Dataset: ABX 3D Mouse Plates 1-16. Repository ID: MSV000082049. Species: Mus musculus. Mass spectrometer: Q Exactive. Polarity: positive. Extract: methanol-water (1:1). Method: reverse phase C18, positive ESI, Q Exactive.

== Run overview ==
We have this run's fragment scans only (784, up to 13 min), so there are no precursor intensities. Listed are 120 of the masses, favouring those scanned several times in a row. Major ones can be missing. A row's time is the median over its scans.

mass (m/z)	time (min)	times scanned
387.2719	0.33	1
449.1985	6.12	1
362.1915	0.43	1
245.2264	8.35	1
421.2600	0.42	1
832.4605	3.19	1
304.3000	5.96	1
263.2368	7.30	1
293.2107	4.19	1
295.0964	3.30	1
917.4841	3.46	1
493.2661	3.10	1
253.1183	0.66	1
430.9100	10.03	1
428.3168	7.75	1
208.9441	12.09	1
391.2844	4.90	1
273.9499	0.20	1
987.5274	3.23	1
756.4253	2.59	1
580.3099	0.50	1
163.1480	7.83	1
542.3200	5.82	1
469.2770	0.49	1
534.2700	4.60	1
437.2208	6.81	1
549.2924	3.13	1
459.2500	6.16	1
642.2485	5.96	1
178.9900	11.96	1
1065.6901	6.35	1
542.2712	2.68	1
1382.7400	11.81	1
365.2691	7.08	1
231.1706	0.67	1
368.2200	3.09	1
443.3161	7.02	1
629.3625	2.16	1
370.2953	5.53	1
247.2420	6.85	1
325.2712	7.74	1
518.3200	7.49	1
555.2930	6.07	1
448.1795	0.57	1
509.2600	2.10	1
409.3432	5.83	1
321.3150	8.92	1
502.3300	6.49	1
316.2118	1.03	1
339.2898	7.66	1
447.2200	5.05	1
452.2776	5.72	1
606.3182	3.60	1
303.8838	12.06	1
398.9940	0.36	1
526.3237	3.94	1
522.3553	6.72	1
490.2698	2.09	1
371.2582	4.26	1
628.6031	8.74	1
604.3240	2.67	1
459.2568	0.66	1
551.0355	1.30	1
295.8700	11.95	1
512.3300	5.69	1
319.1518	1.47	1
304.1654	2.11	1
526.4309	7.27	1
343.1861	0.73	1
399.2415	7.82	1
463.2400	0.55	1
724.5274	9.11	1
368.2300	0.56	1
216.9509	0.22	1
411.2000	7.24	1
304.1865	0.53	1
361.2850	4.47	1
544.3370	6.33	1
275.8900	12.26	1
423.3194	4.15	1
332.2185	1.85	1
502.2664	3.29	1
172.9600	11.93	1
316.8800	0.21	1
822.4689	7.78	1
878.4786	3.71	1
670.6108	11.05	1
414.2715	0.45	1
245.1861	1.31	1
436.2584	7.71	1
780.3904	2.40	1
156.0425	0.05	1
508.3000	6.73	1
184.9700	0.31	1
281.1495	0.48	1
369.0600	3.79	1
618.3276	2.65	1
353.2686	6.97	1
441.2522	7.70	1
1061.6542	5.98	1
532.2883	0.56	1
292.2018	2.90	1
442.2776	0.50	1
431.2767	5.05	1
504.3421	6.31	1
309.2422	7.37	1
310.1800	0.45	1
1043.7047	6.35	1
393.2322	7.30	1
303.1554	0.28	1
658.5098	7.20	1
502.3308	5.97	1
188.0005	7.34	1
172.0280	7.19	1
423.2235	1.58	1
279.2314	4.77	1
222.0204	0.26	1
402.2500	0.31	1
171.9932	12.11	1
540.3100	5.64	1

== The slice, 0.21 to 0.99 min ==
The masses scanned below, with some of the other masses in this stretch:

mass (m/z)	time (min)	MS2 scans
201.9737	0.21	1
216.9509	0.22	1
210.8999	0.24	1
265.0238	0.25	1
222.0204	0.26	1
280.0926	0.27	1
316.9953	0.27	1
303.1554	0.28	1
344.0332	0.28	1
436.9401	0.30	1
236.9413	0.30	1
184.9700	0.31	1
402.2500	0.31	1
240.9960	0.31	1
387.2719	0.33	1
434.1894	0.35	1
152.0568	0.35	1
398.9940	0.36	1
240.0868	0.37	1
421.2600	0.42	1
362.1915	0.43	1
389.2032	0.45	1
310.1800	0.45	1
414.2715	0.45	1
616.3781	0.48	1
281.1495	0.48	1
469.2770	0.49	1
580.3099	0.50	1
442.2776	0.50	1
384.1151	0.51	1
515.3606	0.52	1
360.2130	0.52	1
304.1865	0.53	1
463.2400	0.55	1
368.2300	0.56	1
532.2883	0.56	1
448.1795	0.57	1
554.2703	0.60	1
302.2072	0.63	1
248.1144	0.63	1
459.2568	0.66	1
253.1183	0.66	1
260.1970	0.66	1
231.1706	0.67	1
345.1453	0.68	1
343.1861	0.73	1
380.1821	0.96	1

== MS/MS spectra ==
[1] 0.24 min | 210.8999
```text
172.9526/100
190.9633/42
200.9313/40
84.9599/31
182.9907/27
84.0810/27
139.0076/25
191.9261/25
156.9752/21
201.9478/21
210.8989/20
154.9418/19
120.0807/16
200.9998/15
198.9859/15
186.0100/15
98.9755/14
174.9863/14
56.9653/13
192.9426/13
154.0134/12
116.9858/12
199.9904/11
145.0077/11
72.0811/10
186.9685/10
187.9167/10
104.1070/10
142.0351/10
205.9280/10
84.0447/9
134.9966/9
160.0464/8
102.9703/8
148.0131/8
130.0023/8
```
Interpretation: No formula scored well. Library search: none.

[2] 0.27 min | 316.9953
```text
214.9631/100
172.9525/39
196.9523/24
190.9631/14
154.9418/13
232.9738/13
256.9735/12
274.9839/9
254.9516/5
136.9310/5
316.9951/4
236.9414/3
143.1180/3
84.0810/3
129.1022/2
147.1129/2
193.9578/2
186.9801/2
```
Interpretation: Reads as inorganic or metal-containing ion.

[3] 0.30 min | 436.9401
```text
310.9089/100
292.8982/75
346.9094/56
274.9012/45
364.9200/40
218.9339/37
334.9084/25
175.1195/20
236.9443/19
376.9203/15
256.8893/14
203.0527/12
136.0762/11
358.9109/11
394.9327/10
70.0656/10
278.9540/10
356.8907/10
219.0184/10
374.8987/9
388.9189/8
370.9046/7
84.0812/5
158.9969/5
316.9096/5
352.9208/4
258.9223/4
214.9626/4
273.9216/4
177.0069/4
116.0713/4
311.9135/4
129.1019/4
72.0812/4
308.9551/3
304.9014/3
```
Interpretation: Reads as inorganic or metal-containing ion.

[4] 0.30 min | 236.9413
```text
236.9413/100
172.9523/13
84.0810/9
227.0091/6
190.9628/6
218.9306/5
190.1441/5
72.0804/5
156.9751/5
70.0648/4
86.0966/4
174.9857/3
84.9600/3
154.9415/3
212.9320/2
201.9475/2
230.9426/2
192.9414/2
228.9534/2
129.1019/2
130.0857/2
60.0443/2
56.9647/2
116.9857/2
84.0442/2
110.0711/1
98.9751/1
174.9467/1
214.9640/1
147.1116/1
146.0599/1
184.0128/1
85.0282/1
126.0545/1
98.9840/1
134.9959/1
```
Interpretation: Losses from the precursor: H2O to 218.9306, HPO3 to 156.9751. No formula scored well. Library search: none.

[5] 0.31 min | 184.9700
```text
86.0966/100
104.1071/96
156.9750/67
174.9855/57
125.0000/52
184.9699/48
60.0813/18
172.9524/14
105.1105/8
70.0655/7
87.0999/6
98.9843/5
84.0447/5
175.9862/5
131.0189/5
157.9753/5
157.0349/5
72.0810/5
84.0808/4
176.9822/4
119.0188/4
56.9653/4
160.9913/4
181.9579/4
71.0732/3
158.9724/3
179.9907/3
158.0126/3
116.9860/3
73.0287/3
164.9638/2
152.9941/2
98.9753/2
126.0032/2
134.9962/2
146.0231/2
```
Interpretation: Losses from the precursor: CO to 156.9750. No formula scored well. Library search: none.

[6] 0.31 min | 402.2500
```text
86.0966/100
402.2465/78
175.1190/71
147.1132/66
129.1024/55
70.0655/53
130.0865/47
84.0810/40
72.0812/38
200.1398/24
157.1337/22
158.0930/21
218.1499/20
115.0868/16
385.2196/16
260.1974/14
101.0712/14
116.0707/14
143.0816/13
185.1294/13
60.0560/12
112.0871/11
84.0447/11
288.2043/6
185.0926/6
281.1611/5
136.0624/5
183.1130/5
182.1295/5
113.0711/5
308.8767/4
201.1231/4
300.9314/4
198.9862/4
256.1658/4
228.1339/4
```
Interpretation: Formula candidates: C21H32N5O3+ 0.89. The first would be C21H31N5O3 as [M+H]+. Assuming C21H32N5O3+: fragment formulas: 288.2043 C12H26N5O3+, 281.1611 C13H21N4O3+, 260.1974 C12H26N3O3+, 218.1499 C9H20N3O3+, 201.1231 C9H17N2O3+, 200.1398 C9H18N3O2+, 185.1294 C9H17N2O2+, 185.0926 C8H13N2O3+, 183.1130 C9H15N2O2+, 182.1295 C9H16N3O+, 175.1190 C6H15N4O2+, 158.0930 C6H12N3O2+, 157.1337 C8H17N2O+, 147.1132 C6H15N2O2+, 143.0816 C6H11N2O2+, 136.0624 C5H6N5+, 130.0865 C6H12NO2+, 129.1024 C6H13N2O+, 116.0707 C5H10NO2+, 115.0868 C5H11N2O+, 113.0711 C5H9N2O+, 112.0871 C5H10N3+, 101.0712 C4H9N2O+, 86.0966 C5H12N+, 84.0810 C5H10N+, 84.0447 C4H6NO+, 72.0812 C4H10N+, 70.0655 C4H8N+. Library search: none.

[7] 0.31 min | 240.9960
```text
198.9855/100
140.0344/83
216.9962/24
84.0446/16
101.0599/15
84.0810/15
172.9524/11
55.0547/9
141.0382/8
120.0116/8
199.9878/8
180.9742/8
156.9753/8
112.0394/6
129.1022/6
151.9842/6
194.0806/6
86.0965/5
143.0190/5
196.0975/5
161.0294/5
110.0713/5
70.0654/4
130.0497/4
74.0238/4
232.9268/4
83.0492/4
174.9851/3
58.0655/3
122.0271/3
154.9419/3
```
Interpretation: Losses from the precursor: C2H2O to 198.9855. No formula scored well. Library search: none.

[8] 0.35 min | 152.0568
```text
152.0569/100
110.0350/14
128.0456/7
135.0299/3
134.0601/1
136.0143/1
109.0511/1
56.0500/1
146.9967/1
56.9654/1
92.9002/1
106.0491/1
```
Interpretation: Ion formula C5H6N5O+; adduct and structure open. Class: Imidazopyrimidines.
Fragment ions:
152.0569 precursor
135.0299 C5H3N4O+ loss of NH3
110.0350 C4H4N3O+ loss of CH2N2
109.0511 C4H5N4+ loss of HNCO
56.0500 C3H6N+ loss of C2N4O

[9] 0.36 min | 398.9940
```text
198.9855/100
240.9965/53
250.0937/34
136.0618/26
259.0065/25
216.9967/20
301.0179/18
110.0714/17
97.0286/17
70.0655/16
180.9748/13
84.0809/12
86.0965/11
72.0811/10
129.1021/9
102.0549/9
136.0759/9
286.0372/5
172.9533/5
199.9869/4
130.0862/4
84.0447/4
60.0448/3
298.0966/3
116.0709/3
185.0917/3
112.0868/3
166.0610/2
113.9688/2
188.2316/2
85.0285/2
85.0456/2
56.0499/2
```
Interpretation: Losses from the precursor: H3PO4 to 301.0179. By mass alone: 136.0759 C8H10NO+, 110.0714 C5H8N3+, 102.0549 C4H8NO2+, 97.0286 C5H5O2+, 86.0965 C5H12N+, 84.0809 C5H10N+, 72.0811 C4H10N+, 70.0655 C4H8N+. Possible markers: 110.0714 (histidine immonium), 70.0655 (proline immonium). No formula scored well. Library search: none.

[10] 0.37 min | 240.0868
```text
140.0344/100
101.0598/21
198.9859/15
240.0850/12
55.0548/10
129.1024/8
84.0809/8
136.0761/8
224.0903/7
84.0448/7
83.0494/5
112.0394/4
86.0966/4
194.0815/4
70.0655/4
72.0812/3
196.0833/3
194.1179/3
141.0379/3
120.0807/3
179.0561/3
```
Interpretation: Likely formula C11H13NO5 ([M+H]+, ion C11H14NO5+). Class: Pyridines and derivatives.
Fragment ions:
240.0850 precursor
194.0815 C10H12NO3+ loss of CH2O2
140.0344 C6H6NO3+
136.0761 C8H10NO+
112.0394 C5H6NO2+
101.0598 C5H9O2+
84.0809 C5H10N+
84.0448 C4H6NO+
83.0494 C5H7O+
70.0655 C4H8N+
55.0548 C4H7+

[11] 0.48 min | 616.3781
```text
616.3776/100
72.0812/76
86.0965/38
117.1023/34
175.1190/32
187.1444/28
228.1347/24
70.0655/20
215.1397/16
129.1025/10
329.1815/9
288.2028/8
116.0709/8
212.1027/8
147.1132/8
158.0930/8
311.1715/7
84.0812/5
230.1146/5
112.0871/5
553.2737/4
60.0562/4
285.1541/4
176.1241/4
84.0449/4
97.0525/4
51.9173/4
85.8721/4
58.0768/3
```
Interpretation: Likely formula C26H49N9O8 ([M+H]+, ion C26H50N9O8+). Class: Polypeptides.
Fragment ions:
616.3776 precursor
329.1815 C14H25N4O5+
288.2028 C12H26N5O3+
285.1541 C11H25O8+
228.1347 C10H18N3O3+
215.1397 C10H19N2O3+
212.1027 C9H14N3O3+
187.1444 C9H19N2O2+
175.1190 C6H15N4O2+
158.0930 C6H12N3O2+
147.1132 C6H15N2O2+
129.1025 C6H13N2O+
117.1023 C5H13N2O+
116.0709 C5H10NO2+
112.0871 C5H10N3+
86.0965 C5H12N+
84.0812 C5H10N+
84.0449 C4H6NO+
72.0812 C4H10N+
70.0655 C4H8N+

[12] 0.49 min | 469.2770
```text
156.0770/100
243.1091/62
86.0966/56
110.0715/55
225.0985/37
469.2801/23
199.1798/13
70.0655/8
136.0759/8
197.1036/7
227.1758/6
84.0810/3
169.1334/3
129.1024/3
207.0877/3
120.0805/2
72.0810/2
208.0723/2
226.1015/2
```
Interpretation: Ion formula C21H37N6O6+; adduct and structure open. Class: Polypeptides.
Fragment ions:
469.2801 precursor
243.1091 C9H15N4O4+
227.1758 C12H23N2O2+
225.0985 C9H13N4O3+
197.1036 C8H13N4O2+
156.0770 C6H10N3O2+
136.0759 C8H10NO+
110.0715 C5H8N3+
86.0966 C5H12N+
70.0655 C4H8N+

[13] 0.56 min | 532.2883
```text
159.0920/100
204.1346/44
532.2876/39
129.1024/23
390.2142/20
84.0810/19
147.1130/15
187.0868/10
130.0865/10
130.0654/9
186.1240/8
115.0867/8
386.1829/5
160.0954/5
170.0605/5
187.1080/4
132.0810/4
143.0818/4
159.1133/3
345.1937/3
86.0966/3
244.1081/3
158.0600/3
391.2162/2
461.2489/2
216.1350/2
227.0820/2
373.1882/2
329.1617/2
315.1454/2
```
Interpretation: [M+H]+ of C25H37N7O6; probably CC(N)C(=O)NC(C)C(=O)NC(Cc1c[nH]c2ccccc12)C(=O)NCC(=O)NC(CCCCN)C(=O)O or a near isomer. Class: Polypeptides.
Fragment ions:
532.2876 precursor
390.2142 C19H28N5O4+
386.1829 C19H24N5O4+
204.1346 C8H18N3O3+
187.1080 C8H15N2O3+
187.0868 C11H11N2O+
186.1240 C8H16N3O2+
170.0605 C11H8NO+
159.0920 C10H11N2+
147.1130 C6H15N2O2+
130.0865 C6H12NO2+
130.0654 C9H8N+
129.1024 C6H13N2O+
115.0867 C5H11N2O+
84.0810 C5H10N+

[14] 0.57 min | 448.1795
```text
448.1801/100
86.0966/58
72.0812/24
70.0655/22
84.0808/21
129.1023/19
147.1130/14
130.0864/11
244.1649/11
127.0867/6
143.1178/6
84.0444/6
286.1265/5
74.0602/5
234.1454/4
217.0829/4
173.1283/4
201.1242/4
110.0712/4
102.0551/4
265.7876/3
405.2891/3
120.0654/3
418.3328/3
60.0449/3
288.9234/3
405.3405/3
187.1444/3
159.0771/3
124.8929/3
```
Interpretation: By mass alone: 147.1130 C6H15N2O2+, 130.0864 C6H12NO2+, 127.0867 C6H11N2O+, 120.0654 C4H10NO3+, 110.0712 C5H8N3+, 102.0551 C4H8NO2+, 86.0966 C5H12N+, 84.0808 C5H10N+, 84.0444 C4H6NO+, 74.0602 C3H8NO+, 72.0812 C4H10N+, 70.0655 C4H8N+, 60.0449 C2H6NO+. Possible markers: 86.0966 (leucine or isoleucine immonium), 84.0808 (lysine or pipecolate immonium), 70.0655 (proline immonium). No formula scored well. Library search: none.

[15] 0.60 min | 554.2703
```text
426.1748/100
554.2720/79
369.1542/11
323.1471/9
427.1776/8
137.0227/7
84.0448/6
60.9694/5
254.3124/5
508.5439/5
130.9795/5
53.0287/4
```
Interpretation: Comes out with scan 13, and the two masses fit one molecule, C25H37N7O6, as [M+H]+ there and [M+Na]+ here. [M+Na]+ of C25H37N7O6; a weak lead is CC(N)C(=O)NC(C)C(=O)NC(Cc1c[nH]c2ccccc12)C(=O)NCC(=O)NC(CCCCN)C(=O)O or something close to it.
Fragment ions:
554.2720 precursor
426.1748 C19H25N5NaO5+
369.1542 C17H22N4NaO4+
137.0227 C7H5O3+
84.0448 C4H6NO+

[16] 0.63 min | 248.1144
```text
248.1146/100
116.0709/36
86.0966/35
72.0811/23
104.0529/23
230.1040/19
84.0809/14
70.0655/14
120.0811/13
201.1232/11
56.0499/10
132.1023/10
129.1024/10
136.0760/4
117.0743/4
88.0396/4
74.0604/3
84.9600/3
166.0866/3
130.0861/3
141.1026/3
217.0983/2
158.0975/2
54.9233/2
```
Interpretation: Formula only (level 4): C11H13N5O2, [M+H]+.
Fragment ions:
248.1146 precursor
230.1040 C11H12N5O+ loss of H2O
166.0866 C9H12NO2+ loss of C2H2N4
136.0760 C8H10NO+
120.0811 C8H10N+
116.0709 C5H10NO2+
88.0396 C3H6NO2+
84.0809 C5H10N+
74.0604 C3H8NO+
72.0811 C4H10N+
70.0655 C4H8N+
56.0499 C3H6N+

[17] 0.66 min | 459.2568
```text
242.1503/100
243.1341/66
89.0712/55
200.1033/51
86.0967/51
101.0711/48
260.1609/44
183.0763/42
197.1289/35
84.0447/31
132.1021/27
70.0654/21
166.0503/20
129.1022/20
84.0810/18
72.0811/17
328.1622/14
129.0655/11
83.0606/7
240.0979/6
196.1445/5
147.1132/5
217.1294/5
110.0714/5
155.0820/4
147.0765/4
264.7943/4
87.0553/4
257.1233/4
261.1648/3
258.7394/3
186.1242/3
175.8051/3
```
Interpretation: Likely formula C19H34N6O7 ([M+H]+, ion C19H35N6O7+). Class: Polypeptides.
Possible structures for C19H34N6O7 [M+H]+ (probability):
CC(C)CC(NC(=O)C(CCC(N)=O)NC(=O)C(CCC(N)=O)NC(=O)C(C)N)C(=O)O (in silico) 15%
CCC(C)C(NC(=O)C(CCC(N)=O)NC(=O)C(CCC(N)=O)NC(=O)C(C)N)C(=O)O (in silico) 5%
none of these 80%
Fragment ions:
328.1622 C13H22N5O5+
260.1609 C11H22N3O4+
243.1341 C11H19N2O4+
242.1503 C11H20N3O3+
240.0979 C10H14N3O4+
217.1294 C8H17N4O3+
200.1033 C8H14N3O3+
197.1289 C10H17N2O2+
196.1445 C10H18N3O+
183.0763 C8H11N2O3+
166.0503 C8H8NO3+
155.0820 C7H11N2O2+
147.1132 C6H15N2O2+
147.0765 C5H11N2O3+
132.1021 C6H14NO2+
129.1022 C6H13N2O+
129.0655 C5H9N2O2+
110.0714 C5H8N3+
101.0711 C4H9N2O+
89.0712 C3H9N2O+
86.0967 C5H12N+
84.0810 C5H10N+
84.0447 C4H6NO+
83.0606 C4H7N2+
72.0811 C4H10N+
70.0654 C4H8N+

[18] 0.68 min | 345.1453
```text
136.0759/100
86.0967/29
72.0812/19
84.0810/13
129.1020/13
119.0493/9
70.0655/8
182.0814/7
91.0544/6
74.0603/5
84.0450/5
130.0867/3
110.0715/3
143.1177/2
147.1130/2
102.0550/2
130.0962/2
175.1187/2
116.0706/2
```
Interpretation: [M+H]+ of C18H20N2O5: Tyr-Tyr, NC(Cc1ccc(O)cc1)C(=O)NC(Cc1ccc(O)cc1)C(=O)O, or an isomer much like it. Class: Carboxylic acids and derivatives.
Fragment ions:
182.0814 C9H12NO3+
136.0759 C8H10NO+
129.1020 C6H13N2O+
119.0493 C8H7O+
91.0544 C7H7+
86.0967 C5H12N+
84.0810 C5H10N+
84.0450 C4H6NO+
74.0603 C3H8NO+
72.0812 C4H10N+
70.0655 C4H8N+

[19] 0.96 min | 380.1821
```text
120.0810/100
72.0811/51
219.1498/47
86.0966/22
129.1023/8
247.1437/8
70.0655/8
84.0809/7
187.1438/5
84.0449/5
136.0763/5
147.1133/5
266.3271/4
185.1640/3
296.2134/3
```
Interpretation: [M+H]+ of C18H25N3O6; a weak lead is Val-Phe-Asp, CC(C)C(N)C(=O)NC(Cc1ccccc1)C(=O)NC(CC(=O)O)C(=O)O or something close to it. Class: Polypeptides.
Fragment ions:
247.1437 C14H19N2O2+
219.1498 C13H19N2O+
187.1438 C9H19N2O2+
147.1133 C6H15N2O2+
136.0763 C8H10NO+
129.1023 C6H13N2O+
120.0810 C8H10N+
86.0966 C5H12N+
84.0809 C5H10N+
84.0449 C4H6NO+
72.0811 C4H10N+
70.0655 C4H8N+

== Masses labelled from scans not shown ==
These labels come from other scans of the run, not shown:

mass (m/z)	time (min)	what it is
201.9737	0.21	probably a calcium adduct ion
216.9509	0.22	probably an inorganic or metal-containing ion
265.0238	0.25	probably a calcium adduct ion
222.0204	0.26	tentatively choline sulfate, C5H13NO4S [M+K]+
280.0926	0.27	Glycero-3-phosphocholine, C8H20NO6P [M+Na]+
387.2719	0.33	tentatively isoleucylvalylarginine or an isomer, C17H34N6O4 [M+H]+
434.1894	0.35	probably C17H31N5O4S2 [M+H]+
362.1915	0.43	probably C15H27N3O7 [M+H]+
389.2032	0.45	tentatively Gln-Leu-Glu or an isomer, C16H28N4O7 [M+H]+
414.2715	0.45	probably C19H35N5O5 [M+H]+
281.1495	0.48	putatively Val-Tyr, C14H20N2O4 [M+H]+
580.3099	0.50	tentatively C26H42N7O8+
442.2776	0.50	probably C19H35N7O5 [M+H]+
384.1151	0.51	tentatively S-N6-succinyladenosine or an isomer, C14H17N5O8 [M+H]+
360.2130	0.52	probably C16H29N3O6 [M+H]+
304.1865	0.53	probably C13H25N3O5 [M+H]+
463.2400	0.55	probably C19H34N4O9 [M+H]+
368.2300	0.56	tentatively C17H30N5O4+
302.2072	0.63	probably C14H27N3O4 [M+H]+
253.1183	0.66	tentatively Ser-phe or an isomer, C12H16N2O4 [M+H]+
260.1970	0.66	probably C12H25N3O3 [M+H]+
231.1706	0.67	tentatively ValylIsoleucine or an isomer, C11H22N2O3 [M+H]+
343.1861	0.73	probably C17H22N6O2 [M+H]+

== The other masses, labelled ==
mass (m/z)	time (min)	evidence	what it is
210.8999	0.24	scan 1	unknown
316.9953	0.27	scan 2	probably an inorganic or metal-containing ion
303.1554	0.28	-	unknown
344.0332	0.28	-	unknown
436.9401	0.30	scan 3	probably an inorganic or metal-containing ion
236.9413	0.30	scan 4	unknown
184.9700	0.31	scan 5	unknown
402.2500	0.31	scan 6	unknown
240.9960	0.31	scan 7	unknown
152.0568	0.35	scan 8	C5H6N5O+
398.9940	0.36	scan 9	unknown
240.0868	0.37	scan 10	probably C11H13NO5 [M+H]+
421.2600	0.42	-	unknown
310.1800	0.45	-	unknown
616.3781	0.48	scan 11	probably C26H49N9O8 [M+H]+
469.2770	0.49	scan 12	C21H37N6O6+
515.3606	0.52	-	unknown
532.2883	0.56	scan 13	likely CC(N)C(=O)NC(C)C(=O)NC(Cc1c[nH]c2ccccc12)C(=O)NCC(=O)NC(CCCCN)C(=O)O or an isomer, C25H37N7O6 [M+H]+
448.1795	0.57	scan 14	unknown
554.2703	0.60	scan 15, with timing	probably [M+Na]+ of the molecule that gives 532.2883 (C25H37N7O6)
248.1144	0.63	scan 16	probably C11H13N5O2 [M+H]+
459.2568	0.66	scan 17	probably C19H34N6O7 [M+H]+
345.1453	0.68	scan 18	Tyr-Tyr or an isomer, C18H20N2O5 [M+H]+
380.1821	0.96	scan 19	tentatively Val-Phe-Asp or an isomer, C18H25N3O6 [M+H]+

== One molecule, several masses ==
- At 0.56 min, 2 masses probably come from one molecule, likely CC(N)C(=O)NC(C)C(=O)NC(Cc1c[nH]c2ccccc12)C(=O)NCC(=O)NC(CCCCN)C(=O)O or an isomer (C25H37N7O6): 532.2883 [M+H]+ and 554.2703 [M+Na]+.